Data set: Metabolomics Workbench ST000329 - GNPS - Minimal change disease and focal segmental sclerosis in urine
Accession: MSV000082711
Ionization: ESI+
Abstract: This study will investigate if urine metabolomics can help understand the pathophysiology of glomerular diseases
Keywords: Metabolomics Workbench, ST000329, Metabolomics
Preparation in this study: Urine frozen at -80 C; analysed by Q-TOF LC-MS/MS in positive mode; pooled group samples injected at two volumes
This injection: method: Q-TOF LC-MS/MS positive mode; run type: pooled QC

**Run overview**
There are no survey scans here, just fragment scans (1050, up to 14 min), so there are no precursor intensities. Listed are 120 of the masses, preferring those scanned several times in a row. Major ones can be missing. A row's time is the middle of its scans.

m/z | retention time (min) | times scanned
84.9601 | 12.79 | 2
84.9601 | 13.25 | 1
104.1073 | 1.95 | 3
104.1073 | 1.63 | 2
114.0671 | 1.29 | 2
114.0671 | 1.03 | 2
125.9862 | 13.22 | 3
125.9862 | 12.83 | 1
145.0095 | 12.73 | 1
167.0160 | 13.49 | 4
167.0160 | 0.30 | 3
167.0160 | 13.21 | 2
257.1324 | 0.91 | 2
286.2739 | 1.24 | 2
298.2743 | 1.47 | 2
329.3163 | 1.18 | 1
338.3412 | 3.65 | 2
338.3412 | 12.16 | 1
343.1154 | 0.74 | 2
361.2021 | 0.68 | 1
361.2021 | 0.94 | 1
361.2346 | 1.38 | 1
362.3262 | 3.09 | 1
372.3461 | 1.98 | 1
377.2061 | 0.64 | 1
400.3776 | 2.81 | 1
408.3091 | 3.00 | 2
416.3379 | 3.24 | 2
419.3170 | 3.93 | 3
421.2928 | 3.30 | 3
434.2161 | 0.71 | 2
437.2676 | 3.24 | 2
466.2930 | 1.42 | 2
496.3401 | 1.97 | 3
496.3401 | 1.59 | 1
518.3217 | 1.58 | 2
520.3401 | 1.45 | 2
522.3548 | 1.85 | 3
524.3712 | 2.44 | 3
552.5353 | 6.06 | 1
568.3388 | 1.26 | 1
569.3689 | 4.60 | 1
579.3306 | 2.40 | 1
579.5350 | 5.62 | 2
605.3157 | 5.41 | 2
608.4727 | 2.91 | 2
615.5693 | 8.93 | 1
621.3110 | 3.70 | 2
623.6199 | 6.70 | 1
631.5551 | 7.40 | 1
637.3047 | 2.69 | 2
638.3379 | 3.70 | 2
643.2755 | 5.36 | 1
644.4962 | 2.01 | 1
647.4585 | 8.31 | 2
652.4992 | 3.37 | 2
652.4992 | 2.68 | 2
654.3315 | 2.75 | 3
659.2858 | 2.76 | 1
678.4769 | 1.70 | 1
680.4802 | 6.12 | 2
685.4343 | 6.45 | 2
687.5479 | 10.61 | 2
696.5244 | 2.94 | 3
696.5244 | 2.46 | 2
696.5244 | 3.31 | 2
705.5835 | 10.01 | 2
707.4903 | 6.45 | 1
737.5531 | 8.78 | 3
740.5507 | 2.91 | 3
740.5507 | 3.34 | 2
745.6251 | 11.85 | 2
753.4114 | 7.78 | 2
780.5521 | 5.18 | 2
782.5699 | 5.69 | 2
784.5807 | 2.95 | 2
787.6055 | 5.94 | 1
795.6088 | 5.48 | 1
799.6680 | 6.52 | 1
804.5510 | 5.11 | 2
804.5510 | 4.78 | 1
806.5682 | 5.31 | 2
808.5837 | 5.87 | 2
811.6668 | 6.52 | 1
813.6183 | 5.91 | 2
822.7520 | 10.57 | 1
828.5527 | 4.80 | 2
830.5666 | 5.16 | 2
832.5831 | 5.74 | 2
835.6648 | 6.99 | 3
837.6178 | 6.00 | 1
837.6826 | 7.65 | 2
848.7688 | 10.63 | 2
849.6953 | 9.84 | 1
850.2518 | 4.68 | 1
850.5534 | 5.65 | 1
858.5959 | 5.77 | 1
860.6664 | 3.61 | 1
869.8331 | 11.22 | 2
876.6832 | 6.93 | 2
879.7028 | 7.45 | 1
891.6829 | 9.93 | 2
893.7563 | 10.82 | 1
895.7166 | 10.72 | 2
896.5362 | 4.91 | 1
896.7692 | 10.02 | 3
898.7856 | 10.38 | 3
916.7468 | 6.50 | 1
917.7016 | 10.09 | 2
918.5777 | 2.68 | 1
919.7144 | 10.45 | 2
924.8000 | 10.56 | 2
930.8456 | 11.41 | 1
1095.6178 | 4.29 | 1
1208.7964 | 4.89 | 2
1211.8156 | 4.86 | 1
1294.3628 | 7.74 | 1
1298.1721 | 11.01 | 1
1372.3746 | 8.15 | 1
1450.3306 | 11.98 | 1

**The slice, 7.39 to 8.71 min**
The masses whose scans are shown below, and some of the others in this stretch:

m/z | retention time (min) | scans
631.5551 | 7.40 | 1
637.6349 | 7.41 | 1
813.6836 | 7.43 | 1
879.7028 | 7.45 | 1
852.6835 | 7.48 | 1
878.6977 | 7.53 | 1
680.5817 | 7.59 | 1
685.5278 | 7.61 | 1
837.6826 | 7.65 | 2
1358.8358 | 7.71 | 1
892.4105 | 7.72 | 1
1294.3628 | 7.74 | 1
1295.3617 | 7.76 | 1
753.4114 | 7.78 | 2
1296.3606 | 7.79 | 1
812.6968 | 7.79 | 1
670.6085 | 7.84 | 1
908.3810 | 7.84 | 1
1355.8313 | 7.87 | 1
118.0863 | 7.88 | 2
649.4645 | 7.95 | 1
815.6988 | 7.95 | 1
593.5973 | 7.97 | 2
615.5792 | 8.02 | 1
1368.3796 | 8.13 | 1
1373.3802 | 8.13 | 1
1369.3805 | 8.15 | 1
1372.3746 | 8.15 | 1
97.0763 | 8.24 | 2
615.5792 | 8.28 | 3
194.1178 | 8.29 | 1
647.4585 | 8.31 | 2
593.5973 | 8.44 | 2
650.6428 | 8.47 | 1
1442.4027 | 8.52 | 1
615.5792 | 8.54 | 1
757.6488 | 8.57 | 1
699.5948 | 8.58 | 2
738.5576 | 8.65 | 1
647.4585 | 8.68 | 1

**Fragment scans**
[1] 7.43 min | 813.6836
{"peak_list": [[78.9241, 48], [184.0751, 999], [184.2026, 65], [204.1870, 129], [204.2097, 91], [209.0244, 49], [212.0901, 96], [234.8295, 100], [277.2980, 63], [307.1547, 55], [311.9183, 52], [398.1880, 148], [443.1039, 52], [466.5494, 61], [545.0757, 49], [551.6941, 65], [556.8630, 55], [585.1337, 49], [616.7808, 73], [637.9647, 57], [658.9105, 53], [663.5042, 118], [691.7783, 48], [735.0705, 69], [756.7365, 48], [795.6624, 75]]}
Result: Probably SM 42:2;O2, C47H93N2O6P, as [M+H]+.
Assigned peaks: m/z 184.0751 C12H10NO+

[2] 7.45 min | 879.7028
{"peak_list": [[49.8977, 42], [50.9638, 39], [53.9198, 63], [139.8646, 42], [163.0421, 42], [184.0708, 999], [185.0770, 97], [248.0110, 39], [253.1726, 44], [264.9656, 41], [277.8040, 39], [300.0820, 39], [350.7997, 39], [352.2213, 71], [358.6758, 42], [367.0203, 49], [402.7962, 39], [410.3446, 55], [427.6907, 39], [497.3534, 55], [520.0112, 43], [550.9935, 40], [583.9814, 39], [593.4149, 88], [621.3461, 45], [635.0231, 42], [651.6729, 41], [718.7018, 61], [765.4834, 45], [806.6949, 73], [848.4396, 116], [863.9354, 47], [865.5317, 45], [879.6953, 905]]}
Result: Best ion formula, uncertain: C52H97NO7P+. The selected precursor is its M+1 isotope peak.

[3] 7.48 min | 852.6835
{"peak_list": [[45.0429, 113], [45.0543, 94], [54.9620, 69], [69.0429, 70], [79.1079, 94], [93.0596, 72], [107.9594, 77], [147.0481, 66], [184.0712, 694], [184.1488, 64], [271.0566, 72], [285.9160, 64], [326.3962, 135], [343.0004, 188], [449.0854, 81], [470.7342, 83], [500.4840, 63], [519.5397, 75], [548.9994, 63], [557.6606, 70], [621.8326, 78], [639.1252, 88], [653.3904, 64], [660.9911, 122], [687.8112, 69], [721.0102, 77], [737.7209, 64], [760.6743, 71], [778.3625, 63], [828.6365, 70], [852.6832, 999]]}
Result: Lipid: PC O-42:4 (C50H94NO7P, [M+H]+).
Assigned peaks: m/z 852.6832 precursor

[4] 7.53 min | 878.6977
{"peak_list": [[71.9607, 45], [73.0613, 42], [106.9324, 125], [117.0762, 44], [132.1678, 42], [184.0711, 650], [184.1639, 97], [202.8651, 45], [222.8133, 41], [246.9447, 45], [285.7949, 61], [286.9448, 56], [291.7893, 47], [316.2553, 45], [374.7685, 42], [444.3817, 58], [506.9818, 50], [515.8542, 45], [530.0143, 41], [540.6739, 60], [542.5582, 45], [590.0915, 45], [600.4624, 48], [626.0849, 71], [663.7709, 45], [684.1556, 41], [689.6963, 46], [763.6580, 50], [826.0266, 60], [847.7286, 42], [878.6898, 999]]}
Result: [M+H]+ of PC O-44:5, C52H96NO7P (rule-based lipid annotation).
Assigned peaks: m/z 878.6898 precursor; m/z 689.6963 C50H89+; m/z 444.3817 C29H50NO2+

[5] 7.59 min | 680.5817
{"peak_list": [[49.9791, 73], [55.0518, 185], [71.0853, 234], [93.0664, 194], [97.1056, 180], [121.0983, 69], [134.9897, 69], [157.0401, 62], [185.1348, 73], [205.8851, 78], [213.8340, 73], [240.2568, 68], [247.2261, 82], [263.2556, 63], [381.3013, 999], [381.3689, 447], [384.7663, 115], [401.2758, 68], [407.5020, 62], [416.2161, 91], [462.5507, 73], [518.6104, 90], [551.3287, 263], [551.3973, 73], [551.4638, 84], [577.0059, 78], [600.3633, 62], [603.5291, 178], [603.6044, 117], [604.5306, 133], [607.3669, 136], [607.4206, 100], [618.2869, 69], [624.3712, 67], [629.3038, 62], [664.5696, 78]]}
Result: Best ion formula, uncertain: C41H78NO6+.

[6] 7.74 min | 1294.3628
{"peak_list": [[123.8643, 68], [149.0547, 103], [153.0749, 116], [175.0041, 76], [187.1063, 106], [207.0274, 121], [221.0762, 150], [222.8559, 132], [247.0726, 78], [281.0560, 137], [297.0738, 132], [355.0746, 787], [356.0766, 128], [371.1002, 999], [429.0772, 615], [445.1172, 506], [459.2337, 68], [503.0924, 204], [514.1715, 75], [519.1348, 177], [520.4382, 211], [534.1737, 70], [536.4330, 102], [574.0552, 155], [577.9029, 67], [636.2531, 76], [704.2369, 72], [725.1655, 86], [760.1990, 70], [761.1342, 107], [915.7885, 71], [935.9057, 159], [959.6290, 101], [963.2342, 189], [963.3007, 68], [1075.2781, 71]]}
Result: Reads as siloxane background ion. A better scan would help confirm this.

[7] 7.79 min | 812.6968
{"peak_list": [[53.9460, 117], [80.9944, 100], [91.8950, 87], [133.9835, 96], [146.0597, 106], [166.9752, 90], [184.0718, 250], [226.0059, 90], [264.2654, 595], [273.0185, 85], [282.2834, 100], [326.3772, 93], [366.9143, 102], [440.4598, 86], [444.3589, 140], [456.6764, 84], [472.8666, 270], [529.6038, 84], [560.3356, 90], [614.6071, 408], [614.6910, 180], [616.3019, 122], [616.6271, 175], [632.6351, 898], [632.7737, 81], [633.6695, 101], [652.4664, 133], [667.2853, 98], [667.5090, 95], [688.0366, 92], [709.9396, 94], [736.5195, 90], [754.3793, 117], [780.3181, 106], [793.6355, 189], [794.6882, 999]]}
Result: The fragments point to hexosylceramide: HexCer 18:1;O2/24:0, C48H93NO8, [M+H]+.
Assigned peaks: m/z 794.6882 C48H92NO7+ (H2O lost); m/z 614.6071 C38H80NO4+; m/z 444.3589 C32H46N+; m/z 326.3772 C22H48N+; m/z 146.0597 C9H8NO+

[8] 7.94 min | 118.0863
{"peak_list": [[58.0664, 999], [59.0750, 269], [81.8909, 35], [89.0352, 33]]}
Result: Ion formula C5H12NO2+; adduct and structure open.

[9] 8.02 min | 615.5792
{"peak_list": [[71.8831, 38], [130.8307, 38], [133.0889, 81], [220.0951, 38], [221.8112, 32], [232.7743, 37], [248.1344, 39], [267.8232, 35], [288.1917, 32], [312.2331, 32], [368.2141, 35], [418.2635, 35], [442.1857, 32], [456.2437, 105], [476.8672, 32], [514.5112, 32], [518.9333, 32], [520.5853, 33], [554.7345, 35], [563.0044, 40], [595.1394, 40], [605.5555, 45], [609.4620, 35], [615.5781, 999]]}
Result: Best ion formula, uncertain: C38H76N2NaO2+. Another ion of the same compound would help confirm this.

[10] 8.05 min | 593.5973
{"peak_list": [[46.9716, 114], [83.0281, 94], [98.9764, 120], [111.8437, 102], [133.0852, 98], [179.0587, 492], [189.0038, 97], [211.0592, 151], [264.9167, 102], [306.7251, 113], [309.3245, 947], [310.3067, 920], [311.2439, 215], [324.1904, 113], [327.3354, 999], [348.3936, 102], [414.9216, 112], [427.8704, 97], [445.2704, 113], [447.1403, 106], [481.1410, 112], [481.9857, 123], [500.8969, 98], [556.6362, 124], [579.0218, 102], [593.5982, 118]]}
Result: Likely formula C38H76N2O2 ([M+H]+, ion C38H77N2O2+).

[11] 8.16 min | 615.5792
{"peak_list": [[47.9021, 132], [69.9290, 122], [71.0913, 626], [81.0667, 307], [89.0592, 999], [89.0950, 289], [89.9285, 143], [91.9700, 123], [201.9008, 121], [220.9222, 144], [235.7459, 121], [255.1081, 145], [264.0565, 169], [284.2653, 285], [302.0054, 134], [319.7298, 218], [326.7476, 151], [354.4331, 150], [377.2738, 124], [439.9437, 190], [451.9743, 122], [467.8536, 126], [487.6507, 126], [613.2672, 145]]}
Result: Best ion formula, uncertain: C38H76N2NaO2+. Another ion of the same compound would help confirm this.

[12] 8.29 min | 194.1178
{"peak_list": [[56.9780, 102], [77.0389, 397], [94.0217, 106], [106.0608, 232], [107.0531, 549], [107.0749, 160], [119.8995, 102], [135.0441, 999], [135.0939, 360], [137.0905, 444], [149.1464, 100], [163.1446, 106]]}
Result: Best ion formula, uncertain: C11H16NO2+. This spectrum alone may not be enough to confirm it. Some main peaks are unassigned, so the spectrum may be mixed.

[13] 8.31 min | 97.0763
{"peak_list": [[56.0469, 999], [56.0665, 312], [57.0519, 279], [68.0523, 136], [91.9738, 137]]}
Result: Best ion formula, uncertain: C5H9N2+. Some main peaks are unassigned, so the spectrum may be mixed.

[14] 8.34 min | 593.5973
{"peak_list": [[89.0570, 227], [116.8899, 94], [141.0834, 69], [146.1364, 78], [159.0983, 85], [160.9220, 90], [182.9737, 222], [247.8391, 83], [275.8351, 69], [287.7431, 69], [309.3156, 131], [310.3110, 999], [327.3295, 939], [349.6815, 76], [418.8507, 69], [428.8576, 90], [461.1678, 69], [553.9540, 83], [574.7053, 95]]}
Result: Likely formula C38H76N2O2 ([M+H]+, ion C38H77N2O2+). Some main peaks are unassigned, so the spectrum may be mixed.

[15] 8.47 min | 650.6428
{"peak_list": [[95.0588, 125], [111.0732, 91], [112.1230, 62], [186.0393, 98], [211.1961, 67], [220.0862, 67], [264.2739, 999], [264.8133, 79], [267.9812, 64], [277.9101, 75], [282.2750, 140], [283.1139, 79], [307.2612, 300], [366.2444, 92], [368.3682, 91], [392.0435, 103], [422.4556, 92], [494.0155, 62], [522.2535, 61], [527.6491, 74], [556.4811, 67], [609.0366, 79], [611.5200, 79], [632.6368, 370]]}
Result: Best ion formula, uncertain: C42H84NO3+. Some main peaks are unassigned, so the spectrum may be mixed.

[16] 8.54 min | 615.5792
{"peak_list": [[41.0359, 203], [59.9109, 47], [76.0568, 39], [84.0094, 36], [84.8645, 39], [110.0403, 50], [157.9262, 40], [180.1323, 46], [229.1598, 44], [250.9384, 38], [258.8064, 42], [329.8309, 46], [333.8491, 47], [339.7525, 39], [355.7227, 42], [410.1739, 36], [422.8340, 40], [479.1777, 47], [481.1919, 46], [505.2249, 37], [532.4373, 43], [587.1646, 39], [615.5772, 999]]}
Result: Best ion formula, uncertain: C38H76N2NaO2+. Another ion of the same compound would help confirm this.

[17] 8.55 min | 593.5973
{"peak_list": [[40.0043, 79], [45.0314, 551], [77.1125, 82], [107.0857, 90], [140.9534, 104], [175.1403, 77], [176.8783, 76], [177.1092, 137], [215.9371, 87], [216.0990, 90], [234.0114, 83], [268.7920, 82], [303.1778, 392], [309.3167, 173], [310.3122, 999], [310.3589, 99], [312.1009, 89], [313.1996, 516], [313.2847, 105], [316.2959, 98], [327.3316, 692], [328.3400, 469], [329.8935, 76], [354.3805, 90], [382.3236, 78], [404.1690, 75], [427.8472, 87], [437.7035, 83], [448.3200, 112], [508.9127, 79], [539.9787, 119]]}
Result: Likely formula C38H76N2O2 ([M+H]+, ion C38H77N2O2+). Some main peaks are unassigned, so the spectrum may be mixed.

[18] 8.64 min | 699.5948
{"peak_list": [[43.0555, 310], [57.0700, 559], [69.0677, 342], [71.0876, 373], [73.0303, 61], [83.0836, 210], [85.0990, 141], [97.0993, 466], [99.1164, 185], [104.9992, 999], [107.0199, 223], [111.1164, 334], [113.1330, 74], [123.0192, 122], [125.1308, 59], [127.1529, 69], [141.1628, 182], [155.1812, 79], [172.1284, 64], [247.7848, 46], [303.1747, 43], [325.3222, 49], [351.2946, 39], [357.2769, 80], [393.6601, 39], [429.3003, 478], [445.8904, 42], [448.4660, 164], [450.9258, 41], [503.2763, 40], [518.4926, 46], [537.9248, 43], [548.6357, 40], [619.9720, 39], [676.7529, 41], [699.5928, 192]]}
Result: Best ion formula, uncertain: C42H83O5S+. A better scan would help confirm this.
Assigned peaks: m/z 699.5928 precursor; m/z 429.3003 C24H45O4S+; m/z 357.2769 C24H37O2+; m/z 141.1628 C10H21+; m/z 111.1164 C8H15+; m/z 104.9992 C3H5O2S+; m/z 99.1164 C7H15+; m/z 57.0700 C4H9+
Chance of each structure for C42H82O5S [M+H]+: octadecyl 3-(3-octadecoxy-3-oxopropyl)sulfinylpropanoate, CCCCCCCCCCCCCCCCCCOC(=O)CCS(=O)CCC(=O)OCCCCCCCCCCCCCCCCCC (0.17); none of these (0.83)

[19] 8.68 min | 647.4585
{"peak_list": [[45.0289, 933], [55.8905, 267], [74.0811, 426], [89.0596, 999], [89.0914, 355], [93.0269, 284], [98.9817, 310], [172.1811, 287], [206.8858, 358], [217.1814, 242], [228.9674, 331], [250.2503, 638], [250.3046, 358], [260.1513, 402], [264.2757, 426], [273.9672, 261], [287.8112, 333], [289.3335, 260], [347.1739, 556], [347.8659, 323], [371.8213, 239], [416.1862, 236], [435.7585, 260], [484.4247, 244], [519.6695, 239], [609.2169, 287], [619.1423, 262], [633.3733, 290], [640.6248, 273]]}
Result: Unknown.

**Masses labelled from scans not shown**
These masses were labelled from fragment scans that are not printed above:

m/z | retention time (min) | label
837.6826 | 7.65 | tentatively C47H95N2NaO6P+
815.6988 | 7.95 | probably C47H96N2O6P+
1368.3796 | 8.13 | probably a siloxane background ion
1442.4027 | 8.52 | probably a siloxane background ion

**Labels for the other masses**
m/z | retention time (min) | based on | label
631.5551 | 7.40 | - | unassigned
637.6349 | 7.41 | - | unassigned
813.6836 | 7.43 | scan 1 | likely SM 42:2;O2, C47H93N2O6P [M+H]+
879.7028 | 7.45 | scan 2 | perhaps an isotope peak of C52H97NO7P+
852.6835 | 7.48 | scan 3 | PC O-42:4, C50H94NO7P [M+H]+
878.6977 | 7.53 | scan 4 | PC O-44:5, C52H96NO7P [M+H]+
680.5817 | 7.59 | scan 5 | tentatively C41H78NO6+
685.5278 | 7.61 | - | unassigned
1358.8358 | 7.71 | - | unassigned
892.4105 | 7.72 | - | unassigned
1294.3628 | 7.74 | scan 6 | probably a siloxane background ion
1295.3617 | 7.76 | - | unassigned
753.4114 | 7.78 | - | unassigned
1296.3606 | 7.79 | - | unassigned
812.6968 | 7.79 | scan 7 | HexCer 18:1;O2/24:0, C48H93NO8 [M+H]+
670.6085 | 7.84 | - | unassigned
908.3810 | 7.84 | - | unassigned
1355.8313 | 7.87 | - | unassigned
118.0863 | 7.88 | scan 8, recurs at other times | probably C5H12NO2+ (perhaps background, or a peak's tail)
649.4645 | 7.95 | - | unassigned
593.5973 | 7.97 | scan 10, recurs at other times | probably C38H76N2O2 [M+H]+ (perhaps background, or a peak's tail)
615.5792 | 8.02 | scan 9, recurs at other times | tentatively C38H76N2NaO2+ (perhaps background, or a peak's tail)
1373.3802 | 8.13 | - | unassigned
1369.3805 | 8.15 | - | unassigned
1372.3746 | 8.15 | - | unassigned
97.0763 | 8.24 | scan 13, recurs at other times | tentatively C5H9N2+ (the spectrum may be mixed) (perhaps background, or a peak's tail)
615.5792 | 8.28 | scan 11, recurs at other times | tentatively C38H76N2NaO2+ (perhaps background, or a peak's tail)
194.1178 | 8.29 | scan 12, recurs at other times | tentatively C11H16NO2+ (the spectrum may be mixed) (perhaps background, or a peak's tail)
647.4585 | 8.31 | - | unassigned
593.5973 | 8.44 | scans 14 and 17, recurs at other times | probably C38H76N2O2 [M+H]+ (the spectrum may be mixed) (perhaps background, or a peak's tail)
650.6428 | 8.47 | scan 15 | tentatively C42H84NO3+ (the spectrum may be mixed)
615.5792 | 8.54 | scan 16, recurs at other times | tentatively C38H76N2NaO2+ (perhaps background, or a peak's tail)
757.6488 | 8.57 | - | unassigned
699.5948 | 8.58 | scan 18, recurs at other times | tentatively C42H83O5S+ (perhaps background, or a peak's tail)
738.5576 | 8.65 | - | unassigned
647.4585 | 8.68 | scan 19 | unassigned